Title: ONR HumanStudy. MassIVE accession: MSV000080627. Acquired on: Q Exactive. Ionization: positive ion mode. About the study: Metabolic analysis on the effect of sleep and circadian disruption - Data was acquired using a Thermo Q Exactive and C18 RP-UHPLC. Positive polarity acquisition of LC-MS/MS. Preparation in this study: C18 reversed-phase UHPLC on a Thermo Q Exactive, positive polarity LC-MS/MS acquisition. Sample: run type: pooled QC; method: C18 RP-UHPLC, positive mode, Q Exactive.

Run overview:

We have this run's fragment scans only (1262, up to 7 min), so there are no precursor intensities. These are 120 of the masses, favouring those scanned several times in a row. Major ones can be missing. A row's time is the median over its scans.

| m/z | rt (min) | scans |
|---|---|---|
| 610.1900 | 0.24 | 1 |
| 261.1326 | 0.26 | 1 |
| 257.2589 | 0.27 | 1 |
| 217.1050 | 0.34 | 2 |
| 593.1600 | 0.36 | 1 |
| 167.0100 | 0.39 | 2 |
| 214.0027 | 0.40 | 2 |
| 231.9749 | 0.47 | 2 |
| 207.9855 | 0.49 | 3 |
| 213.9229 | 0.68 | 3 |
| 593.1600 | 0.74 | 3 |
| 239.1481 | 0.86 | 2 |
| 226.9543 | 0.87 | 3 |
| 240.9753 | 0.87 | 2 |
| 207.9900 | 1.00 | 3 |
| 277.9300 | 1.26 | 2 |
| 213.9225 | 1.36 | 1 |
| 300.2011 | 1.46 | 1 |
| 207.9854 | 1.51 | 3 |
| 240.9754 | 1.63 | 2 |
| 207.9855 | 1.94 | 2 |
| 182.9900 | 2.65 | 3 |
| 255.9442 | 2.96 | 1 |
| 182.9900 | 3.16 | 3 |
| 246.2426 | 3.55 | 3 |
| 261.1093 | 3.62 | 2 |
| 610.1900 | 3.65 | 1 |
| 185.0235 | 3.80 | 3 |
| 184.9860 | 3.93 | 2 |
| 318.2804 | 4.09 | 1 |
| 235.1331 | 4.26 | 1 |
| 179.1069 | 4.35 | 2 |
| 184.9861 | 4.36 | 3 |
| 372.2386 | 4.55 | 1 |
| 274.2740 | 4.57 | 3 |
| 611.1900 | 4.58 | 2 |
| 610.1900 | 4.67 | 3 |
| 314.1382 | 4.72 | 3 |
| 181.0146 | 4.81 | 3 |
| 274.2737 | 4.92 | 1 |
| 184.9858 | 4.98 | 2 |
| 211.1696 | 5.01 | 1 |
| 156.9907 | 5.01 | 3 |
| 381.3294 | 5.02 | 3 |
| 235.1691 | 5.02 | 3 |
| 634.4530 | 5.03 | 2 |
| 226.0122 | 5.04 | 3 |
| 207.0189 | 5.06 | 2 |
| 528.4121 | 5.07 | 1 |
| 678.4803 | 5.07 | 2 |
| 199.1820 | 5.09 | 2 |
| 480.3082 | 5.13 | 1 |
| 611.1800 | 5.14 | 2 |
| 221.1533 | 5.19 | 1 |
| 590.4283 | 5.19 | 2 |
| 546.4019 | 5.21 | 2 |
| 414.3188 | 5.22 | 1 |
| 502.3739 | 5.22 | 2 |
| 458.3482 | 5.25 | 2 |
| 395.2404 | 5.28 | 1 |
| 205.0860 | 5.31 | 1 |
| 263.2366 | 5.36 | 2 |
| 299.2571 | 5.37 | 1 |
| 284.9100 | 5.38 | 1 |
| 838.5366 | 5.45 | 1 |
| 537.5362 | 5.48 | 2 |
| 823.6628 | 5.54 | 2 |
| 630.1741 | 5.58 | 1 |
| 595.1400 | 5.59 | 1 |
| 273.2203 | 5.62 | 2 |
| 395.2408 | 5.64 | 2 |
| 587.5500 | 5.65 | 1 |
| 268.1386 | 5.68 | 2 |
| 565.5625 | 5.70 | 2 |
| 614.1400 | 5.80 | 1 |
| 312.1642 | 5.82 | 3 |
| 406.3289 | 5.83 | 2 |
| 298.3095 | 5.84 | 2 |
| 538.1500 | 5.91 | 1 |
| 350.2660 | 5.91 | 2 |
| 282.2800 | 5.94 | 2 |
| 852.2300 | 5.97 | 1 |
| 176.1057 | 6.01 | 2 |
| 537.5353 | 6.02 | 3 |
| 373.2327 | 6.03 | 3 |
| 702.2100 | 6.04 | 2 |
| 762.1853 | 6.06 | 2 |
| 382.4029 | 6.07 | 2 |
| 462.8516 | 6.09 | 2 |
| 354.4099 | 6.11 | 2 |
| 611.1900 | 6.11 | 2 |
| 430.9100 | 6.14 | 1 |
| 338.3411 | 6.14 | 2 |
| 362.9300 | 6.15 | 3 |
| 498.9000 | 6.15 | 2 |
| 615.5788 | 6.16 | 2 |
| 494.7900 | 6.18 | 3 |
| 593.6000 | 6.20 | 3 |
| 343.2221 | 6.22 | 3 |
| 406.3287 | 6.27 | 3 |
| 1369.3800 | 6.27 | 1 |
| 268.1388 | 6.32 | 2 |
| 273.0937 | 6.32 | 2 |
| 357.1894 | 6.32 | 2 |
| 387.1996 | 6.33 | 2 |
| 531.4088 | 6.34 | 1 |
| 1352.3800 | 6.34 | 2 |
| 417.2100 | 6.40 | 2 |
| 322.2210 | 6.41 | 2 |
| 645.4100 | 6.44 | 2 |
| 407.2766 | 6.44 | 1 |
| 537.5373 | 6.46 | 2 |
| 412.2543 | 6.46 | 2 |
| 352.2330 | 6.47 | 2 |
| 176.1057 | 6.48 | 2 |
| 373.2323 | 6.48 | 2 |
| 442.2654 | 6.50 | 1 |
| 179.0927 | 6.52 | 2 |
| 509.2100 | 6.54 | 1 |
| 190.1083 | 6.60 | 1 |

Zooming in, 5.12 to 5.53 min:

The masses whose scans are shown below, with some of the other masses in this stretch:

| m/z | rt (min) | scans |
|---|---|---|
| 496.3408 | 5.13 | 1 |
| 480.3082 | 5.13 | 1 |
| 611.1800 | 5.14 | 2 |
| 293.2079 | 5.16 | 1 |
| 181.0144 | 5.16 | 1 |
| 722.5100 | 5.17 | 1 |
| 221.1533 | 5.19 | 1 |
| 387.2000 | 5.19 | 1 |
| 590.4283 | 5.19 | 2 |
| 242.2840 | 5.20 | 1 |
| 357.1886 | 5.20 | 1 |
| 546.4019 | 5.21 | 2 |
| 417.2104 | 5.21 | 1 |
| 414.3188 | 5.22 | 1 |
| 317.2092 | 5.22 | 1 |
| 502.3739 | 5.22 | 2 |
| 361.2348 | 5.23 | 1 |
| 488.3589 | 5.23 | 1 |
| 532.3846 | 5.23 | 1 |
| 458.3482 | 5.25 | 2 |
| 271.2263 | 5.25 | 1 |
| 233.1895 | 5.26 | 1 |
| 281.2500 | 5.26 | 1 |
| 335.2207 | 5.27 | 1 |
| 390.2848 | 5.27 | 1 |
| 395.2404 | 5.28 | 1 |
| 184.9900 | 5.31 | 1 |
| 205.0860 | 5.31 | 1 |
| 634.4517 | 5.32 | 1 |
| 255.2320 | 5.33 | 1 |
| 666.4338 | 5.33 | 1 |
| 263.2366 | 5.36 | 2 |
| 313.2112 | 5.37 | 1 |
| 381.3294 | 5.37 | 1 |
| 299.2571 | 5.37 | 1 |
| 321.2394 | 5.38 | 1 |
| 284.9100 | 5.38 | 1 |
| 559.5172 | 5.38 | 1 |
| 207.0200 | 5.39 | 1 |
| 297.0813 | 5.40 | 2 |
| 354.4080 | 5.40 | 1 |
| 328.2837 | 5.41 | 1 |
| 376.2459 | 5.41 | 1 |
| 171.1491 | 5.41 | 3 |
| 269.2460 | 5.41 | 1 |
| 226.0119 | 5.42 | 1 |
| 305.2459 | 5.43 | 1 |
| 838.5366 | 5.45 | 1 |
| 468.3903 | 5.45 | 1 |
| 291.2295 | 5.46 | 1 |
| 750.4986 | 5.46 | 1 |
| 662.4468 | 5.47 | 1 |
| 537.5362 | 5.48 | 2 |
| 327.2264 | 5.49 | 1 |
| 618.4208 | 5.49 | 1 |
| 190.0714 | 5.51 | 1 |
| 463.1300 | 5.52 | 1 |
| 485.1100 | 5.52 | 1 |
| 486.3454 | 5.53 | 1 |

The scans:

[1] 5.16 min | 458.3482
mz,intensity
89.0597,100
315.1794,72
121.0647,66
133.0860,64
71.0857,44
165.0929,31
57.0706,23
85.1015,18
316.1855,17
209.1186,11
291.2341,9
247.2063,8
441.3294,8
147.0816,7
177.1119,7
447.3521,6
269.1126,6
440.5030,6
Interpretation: Likely formula C25H44O6 ([M+NH4]+, ion C25H48NO6+). (p = 0.95). Class: Benzene and substituted derivatives.
Chance of each structure for C25H44O6 [M+NH4]+: CCCCCCC(C)(C)c1ccc(OCCOCCOCCOCCOCCO)cc1: 28%; CCCCCCCCCc1ccc(OCCOCCOCCOCCOCCO)cc1: 14%; other: 58%
Fragment ions: 57.0706: C4H9+; 71.0857: C5H11+; 85.1015: C6H13+; 121.0647: C8H9O+; 147.0816: C10H11O+; 209.1186: C12H17O3+; 247.2063: C17H27O+; 315.1794: C16H27O6+ (loss of C9H21N)

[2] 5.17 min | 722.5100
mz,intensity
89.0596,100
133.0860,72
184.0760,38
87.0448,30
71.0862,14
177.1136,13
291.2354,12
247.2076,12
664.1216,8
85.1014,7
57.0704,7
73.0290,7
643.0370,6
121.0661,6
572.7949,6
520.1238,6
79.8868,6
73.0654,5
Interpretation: Not annotated.

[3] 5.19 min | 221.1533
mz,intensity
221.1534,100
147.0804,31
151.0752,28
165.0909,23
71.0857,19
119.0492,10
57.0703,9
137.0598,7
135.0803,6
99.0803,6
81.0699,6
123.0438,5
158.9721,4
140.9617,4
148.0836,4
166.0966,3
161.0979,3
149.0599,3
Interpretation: Likely formula C14H20O2 ([M+H]+, ion C14H21O2+). (p = 0.95). Class: Organooxygen compounds.
Chance of each structure for C14H20O2 [M+H]+: 1-(4-ethoxyphenyl)-3-methylpentan-1-one, CCOc1ccc(C(=O)CC(C)CC)cc1: 30%; other: 70%
Fragment ions: 57.0703: C4H9+ (loss of C10H12O2); 71.0857: C5H11+ (loss of C9H10O2); 81.0699: C6H9+ (loss of C8H12O2); 99.0803: C6H11O+ (loss of C8H10O); 119.0492: C8H7O+ (loss of C6H14O); 123.0438: C7H7O2+ (loss of C7H14); 135.0803: C9H11O+ (loss of C5H10O); 137.0598: C8H9O2+ (loss of C6H12); 147.0804: C10H11O+ (loss of C4H10O); 149.0599: C9H9O2+ (loss of C5H12); 151.0752: C9H11O2+ (loss of C5H10); 165.0909: C10H13O2+ (loss of C4H8); 221.1534: C14H21O2+ (precursor)

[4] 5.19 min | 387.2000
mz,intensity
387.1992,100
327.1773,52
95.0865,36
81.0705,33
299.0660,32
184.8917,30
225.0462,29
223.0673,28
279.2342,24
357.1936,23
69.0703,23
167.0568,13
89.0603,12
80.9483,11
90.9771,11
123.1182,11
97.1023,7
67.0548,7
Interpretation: Neutral losses: C2H4O2 to 327.1773.

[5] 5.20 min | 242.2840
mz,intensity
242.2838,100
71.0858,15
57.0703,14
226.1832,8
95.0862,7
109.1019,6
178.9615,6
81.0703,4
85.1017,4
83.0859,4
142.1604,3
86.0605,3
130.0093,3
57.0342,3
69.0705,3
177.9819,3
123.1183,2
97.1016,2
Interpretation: Best ion formula, uncertain: C16H36N+. This scan alone may not settle the call.

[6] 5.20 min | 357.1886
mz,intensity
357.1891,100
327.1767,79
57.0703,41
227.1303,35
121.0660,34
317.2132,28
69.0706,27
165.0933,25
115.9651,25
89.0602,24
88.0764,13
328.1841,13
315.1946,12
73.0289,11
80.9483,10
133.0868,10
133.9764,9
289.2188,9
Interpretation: Neutral losses: CH2O to 327.1767.

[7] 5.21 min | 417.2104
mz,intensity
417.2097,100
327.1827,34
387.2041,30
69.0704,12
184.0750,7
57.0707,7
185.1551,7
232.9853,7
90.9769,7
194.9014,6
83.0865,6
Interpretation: Tentative formulas, best first: C20H33O9+ 0.40.

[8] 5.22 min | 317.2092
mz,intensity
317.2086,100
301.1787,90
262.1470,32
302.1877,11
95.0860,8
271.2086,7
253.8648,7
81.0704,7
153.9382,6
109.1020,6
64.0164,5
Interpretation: Best ion formula, uncertain: C18H30NaO3+. (p = 0.65).
Chance of each structure for C18H30O3 [M+Na]+: 3-tetradec-1-enyloxolane-2,5-dione, CCCCCCCCCCCCC=CC1CC(=O)OC1=O: 10%; other: 90%
Fragment ions: 81.0704: C6H9+; 95.0860: C7H11+; 109.1020: C8H13+; 301.1787: C17H26NaO3+ (loss of CH4); 317.2086: C18H30NaO3+ (precursor)

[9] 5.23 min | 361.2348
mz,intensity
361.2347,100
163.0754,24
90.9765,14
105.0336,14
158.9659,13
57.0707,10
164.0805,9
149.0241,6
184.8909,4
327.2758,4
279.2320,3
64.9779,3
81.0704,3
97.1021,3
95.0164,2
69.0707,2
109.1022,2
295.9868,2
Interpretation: Unassigned.

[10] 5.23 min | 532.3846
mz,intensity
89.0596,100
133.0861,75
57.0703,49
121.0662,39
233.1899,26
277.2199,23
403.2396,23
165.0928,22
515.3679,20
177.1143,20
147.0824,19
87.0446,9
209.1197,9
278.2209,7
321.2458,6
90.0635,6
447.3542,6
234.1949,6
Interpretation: Composition C28H54NO8+; not identified further. (p = 1.00). Class: Benzene and substituted derivatives.
Fragment ions: 57.0703: C4H9+; 87.0446: C4H7O2+; 121.0662: C8H9O+; 233.1899: C16H25O+

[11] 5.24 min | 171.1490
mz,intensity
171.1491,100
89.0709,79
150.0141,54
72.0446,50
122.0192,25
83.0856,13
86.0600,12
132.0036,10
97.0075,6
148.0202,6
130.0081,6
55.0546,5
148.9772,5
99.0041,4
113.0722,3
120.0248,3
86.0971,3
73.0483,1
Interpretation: [M+H]+ of C9H18N2O; best candidate, uncertain: 3-Cyclohexyl-1,1-dimethylurea, CN(C)C(=O)NC1CCCCC1. (p = 0.61).
Chance of each structure for C9H18N2O [M+H]+: 3-Cyclohexyl-1,1-dimethylurea, CN(C)C(=O)NC1CCCCC1: 61%; other: 39%
Fragment ions: 55.0546: C4H7+ (loss of C5H12N2O); 72.0446: C3H6NO+ (loss of C6H13N); 83.0856: C6H11+ (loss of C3H8N2O); 86.0600: C4H8NO+ (loss of C5H11N); 89.0709: C3H9N2O+ (loss of C6H10); 113.0722: C5H9N2O+ (loss of C4H10); 171.1491: C9H19N2O+ (precursor)

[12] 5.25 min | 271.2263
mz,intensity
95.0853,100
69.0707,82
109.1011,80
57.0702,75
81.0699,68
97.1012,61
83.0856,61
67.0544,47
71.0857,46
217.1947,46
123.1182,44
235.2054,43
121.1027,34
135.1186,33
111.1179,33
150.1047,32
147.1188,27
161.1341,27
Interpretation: Level 3: related to the [M+H]+ ion of 8-hydroxy-8-(3-octyloxiran-2-yl)octanoic acid, CCCCCCCCC1OC1C(O)CCCCCCC(=O)O, with -C2H4O (-44.0262 Da). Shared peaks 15, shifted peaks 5. Formula C16H30O3, [M+H]+. The formula is firmer than the structure.
Fragment ions: 57.0702: C4H9+; 67.0544: C5H7+; 69.0707: C5H9+; 71.0857: C5H11+; 81.0699: C6H9+ (loss of C10H22O3); 83.0856: C6H11+ (loss of C10H20O3); 95.0853: C7H11+ (loss of C9H20O3); 97.1012: C7H13+ (loss of C9H18O3); 109.1011: C8H13+ (loss of C8H18O3); 111.1179: C8H15+ (loss of C8H16O3); 123.1182: C9H15+ (loss of C7H16O3); 217.1947: C16H25+ (loss of 3 H2O); 235.2054: C16H27O+ (loss of 2 H2O)

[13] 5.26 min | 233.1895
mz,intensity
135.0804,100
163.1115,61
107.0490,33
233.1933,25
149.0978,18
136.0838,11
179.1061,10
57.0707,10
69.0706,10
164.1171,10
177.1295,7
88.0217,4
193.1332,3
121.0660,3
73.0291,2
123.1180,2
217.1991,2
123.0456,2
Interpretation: Composition C16H25O+; not identified further. (p = 0.99).
Fragment ions: 57.0707: C4H9+ (loss of C12H16O); 69.0706: C5H9+ (loss of C11H16O); 107.0490: C7H7O+ (loss of C9H18); 135.0804: C9H11O+ (loss of C7H14); 163.1115: C11H15O+ (loss of C5H10)

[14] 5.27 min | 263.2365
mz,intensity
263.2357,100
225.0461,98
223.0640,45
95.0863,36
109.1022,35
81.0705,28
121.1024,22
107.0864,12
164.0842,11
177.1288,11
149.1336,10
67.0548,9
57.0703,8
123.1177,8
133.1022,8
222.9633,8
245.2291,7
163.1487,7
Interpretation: Composition C18H31O+; not identified further.

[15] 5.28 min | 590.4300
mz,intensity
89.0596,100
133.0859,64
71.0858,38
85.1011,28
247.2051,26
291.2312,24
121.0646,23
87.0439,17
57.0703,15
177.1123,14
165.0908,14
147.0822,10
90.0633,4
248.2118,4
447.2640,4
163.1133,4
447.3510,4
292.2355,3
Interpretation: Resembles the [M+NH4]+ spectrum of Nonoxynol-9 (CCCCCCCCCc1ccc(OCCOCCOCCOCCOCCOCCOCCOCCOCCO)cc1, m/z 634.4525); the precursor differs by -C2H4O. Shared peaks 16, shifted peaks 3. Formula C31H56O9, [M+NH4]+. The link is tentative.
Fragment ions: 57.0703: C4H9+; 71.0858: C5H11+; 85.1011: C6H13+; 87.0439: C4H7O2+; 121.0646: C8H9O+; 165.0908: C10H13O2+; 247.2051: C17H27O+; 291.2312: C19H31O2+

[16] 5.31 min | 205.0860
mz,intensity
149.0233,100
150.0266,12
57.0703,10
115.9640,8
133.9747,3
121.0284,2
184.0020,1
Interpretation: Composition C12H13O3+; not identified further. (p = 0.99).
Chance of each structure for C12H14O4 [M+H-H2O]+: Monobutyl phthalate, CCCCOC(=O)c1ccccc1C(=O)O: 41%; other: 59%
Fragment ions: 57.0703: C4H9+ (loss of C8H4O3); 149.0233: C8H5O3+ (loss of C4H8)

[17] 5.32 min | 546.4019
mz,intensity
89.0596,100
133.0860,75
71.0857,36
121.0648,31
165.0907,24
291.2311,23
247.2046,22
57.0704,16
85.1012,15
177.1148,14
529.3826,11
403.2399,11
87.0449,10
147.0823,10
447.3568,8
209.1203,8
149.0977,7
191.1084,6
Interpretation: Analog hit: Nonoxynol-9 | CCCCCCCCCc1ccc(OCCOCCOCCOCCOCCOCCOCCOCCOCCO)cc1 | [M+NH4]+ | delta -88.0524 | -C4H8O2. 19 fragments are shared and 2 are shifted. Ion C29H56NO8+, neutral C29H52O8.
Fragment ions: 57.0704: C4H9+; 71.0857: C5H11+; 85.1012: C6H13+; 87.0449: C4H7O2+; 121.0648: C8H9O+; 165.0907: C10H13O2+; 191.1084: C12H15O2+; 247.2046: C17H27O+; 291.2311: C19H31O2+

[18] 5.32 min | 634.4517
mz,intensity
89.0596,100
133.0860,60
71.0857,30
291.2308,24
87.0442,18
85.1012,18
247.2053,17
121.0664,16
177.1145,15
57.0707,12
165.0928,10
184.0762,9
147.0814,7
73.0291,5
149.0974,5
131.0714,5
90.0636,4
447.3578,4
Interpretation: Formula C33H60O10, ion [M+NH4]+. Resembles Nonoxynol-9 (CCCCCCCCCc1ccc(OCCOCCOCCOCCOCCOCCOCCOCCOCCO)cc1) but not peak for peak; possibly an isomer. (Benzenoids / Phenol ethers).
Fragment ions: 57.0707: C4H9+; 71.0857: C5H11+; 85.1012: C6H13+; 87.0442: C4H7O2+; 89.0596: C4H9O2+; 131.0714: C6H11O3+; 133.0860: C6H13O3+; 147.0814: C10H11O+; 149.0974: C10H13O+; 247.2053: C17H27O+; 291.2308: C19H31O2+

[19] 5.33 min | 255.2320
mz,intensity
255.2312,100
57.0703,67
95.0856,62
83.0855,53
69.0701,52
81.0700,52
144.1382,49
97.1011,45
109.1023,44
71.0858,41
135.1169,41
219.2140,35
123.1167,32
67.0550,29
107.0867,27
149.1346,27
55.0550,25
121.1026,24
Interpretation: Composition C16H31O2+; not identified further. (p = 1.00). Class: Fatty Acyls.
Fragment ions: 55.0550: C4H7+; 57.0703: C4H9+ (loss of C12H22O2); 67.0550: C5H7+ (loss of C11H24O2); 69.0701: C5H9+ (loss of C11H22O2); 71.0858: C5H11+ (loss of C11H20O2); 81.0700: C6H9+ (loss of C10H22O2); 83.0855: C6H11+ (loss of C10H20O2); 95.0856: C7H11+ (loss of C9H20O2); 97.1011: C7H13+ (loss of C9H18O2); 107.0867: C8H11+; 109.1023: C8H13+ (loss of C8H18O2); 121.1026: C9H13+; 123.1167: C9H15+ (loss of C7H16O2); 135.1169: C10H15+; 255.2312: C16H31O2+ (precursor)

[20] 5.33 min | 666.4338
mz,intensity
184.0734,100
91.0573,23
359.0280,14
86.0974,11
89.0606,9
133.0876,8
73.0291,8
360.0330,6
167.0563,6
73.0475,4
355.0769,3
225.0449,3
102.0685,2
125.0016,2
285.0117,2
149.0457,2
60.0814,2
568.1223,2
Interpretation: Best ion formula, uncertain: C33H65NO10P+. (p = 0.77). Class: Glycerophospholipids.
Fragment ions: 73.0291: C3H5O2+; 86.0974: C5H12N+; 89.0606: C4H9O2+; 167.0563: C5H11O6+; 184.0734: C5H15NO4P+

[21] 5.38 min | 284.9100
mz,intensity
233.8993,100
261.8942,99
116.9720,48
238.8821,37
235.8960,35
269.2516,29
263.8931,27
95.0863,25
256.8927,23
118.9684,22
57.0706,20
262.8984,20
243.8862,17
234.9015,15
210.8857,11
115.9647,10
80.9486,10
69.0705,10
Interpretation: Reads as inorganic or metal-containing ion. (p = 0.80)

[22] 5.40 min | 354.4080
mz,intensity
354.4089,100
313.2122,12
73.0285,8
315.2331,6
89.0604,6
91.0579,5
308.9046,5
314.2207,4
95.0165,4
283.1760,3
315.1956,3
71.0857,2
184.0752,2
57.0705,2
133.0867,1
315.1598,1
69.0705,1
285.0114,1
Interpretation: Unknown.

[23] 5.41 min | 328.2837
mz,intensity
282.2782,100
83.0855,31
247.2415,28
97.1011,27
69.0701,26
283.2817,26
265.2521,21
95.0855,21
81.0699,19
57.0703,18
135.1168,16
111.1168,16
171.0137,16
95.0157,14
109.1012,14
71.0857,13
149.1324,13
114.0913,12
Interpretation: Composition C19H38NO3+; not identified further. (p = 1.00).
Fragment ions: 57.0703: C4H9+; 69.0701: C5H9+; 71.0857: C5H11+; 81.0699: C6H9+; 83.0855: C6H11+; 95.0855: C7H11+; 97.1011: C7H13+; 109.1012: C8H13+; 111.1168: C8H15+; 114.0913: C6H12NO+; 135.1168: C10H15+; 149.1324: C11H17+; 247.2415: C18H31+; 265.2521: C18H33O+ (loss of CH5NO2); 282.2782: C18H36NO+ (loss of CH2O2)

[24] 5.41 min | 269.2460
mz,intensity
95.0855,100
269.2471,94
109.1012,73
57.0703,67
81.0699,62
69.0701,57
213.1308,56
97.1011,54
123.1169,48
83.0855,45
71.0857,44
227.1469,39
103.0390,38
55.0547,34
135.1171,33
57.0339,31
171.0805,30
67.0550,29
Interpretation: Composition C17H33O2+; not identified further. (p = 1.00).
Fragment ions: 55.0547: C4H7+; 57.0339: C3H5O+; 57.0703: C4H9+; 67.0550: C5H7+; 69.0701: C5H9+; 71.0857: C5H11+ (loss of C12H22O2); 81.0699: C6H9+ (loss of C11H24O2); 83.0855: C6H11+ (loss of C11H22O2); 95.0855: C7H11+ (loss of C10H22O2); 97.1011: C7H13+ (loss of C10H20O2); 109.1012: C8H13+ (loss of C9H20O2); 123.1169: C9H15+ (loss of C8H18O2); 135.1171: C10H15+; 269.2471: C17H33O2+ (precursor)

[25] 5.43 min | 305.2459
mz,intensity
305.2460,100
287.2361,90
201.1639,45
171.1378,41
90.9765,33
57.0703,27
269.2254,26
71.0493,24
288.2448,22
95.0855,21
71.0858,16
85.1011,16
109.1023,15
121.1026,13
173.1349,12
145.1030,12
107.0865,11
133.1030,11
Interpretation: Formula only (level 4): ion C20H33O2+; adduct uncertain.
Fragment ions: 57.0703: C4H9+; 71.0493: C4H7O+; 71.0858: C5H11+; 85.1011: C6H13+; 95.0855: C7H11+; 107.0865: C8H11+ (loss of C12H22O2); 109.1023: C8H13+ (loss of C12H20O2); 121.1026: C9H13+ (loss of C11H20O2); 171.1378: C10H19O2+ (loss of C10H14); 201.1639: C15H21+ (loss of C5H12O2); 269.2254: C20H29+ (loss of 2 H2O); 287.2361: C20H31O+ (loss of H2O); 305.2460: C20H33O2+ (precursor)

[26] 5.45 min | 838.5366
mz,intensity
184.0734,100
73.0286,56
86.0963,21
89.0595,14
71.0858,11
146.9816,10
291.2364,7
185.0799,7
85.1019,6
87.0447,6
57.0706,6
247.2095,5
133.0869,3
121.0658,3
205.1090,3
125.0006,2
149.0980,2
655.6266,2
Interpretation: No confident match or formula.

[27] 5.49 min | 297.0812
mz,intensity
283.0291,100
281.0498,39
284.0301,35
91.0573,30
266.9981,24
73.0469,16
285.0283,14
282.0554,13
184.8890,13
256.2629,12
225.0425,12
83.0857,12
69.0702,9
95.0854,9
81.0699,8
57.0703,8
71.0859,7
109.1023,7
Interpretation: No confident match or formula.

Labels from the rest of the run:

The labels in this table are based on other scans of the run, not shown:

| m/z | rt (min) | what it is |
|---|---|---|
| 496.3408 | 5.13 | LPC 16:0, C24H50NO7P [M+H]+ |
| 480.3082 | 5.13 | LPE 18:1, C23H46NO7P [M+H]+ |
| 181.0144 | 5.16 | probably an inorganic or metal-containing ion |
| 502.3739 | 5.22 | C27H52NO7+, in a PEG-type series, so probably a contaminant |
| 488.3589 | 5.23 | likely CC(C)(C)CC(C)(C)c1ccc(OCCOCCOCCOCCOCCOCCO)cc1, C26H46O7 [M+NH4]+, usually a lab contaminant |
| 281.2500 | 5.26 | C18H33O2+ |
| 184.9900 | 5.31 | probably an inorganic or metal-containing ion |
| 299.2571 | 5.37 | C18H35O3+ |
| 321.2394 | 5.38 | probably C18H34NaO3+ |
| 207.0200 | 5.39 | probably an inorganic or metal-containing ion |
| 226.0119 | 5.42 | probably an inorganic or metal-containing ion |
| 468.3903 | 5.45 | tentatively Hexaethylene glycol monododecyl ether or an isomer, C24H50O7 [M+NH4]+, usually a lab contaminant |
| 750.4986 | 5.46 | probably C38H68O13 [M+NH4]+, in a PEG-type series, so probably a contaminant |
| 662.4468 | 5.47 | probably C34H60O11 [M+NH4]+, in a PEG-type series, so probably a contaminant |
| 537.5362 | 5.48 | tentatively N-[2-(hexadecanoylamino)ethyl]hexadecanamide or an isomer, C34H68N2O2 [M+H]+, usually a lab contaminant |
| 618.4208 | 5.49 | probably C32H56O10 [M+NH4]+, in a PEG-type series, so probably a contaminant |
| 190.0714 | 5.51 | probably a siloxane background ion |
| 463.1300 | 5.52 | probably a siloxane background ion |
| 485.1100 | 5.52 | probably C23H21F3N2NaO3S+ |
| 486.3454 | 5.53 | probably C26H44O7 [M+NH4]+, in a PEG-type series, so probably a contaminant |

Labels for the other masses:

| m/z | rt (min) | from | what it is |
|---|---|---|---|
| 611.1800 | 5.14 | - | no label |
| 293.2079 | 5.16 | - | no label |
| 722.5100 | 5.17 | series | probably a PEG-type polymer or detergent, one of a series 44.026 Da apart in neutral mass |
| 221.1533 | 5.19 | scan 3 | probably C14H20O2 [M+H]+ |
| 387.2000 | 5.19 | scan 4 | no label |
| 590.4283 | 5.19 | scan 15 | probably C31H56O9 [M+NH4]+, in a PEG-type series, so probably a contaminant |
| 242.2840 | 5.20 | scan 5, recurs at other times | tentatively C16H36N+ (perhaps background, or a peak's tail) |
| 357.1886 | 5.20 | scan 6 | no label |
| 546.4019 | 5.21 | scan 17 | probably C29H52O8 [M+NH4]+, in a PEG-type series, so probably a contaminant |
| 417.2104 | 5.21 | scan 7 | no label |
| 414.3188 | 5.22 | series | probably a PEG-type polymer or detergent, one of a series 44.026 Da apart in neutral mass |
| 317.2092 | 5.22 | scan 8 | tentatively C18H30NaO3+ |
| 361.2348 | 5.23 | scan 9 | no label |
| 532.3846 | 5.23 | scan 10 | C28H54NO8+ |
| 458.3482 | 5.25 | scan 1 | probably C25H44O6 [M+NH4]+, in a PEG-type series, so probably a contaminant |
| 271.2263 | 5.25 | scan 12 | probably C16H30O3 [M+H]+ |
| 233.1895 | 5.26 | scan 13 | C16H25O+ |
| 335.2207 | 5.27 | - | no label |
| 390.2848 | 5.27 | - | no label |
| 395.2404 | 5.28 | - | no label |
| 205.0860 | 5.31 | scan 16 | C12H13O3+ |
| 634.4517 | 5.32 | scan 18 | tentatively Nonoxynol-9 or an isomer, C33H60O10 [M+NH4]+, usually a lab contaminant |
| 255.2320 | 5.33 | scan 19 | C16H31O2+ |
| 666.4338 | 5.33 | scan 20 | tentatively C33H65NO10P+ |
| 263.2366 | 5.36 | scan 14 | probably C18H31O+ |
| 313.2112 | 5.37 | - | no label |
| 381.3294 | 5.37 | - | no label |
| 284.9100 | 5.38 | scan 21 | probably an inorganic or metal-containing ion |
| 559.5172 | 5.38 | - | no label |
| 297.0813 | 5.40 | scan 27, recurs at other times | no label (perhaps background, or a peak's tail) |
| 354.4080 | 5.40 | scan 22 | no label |
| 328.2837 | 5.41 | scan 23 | C19H38NO3+ |
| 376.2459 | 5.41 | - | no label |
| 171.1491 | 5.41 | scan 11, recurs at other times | tentatively 3-Cyclohexyl-1,1-dimethylurea, C9H18N2O [M+H]+ (perhaps background, or a peak's tail) |
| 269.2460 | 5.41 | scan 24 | C17H33O2+ |
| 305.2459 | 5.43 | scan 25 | C20H33O2+ |
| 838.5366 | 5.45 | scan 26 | no label |
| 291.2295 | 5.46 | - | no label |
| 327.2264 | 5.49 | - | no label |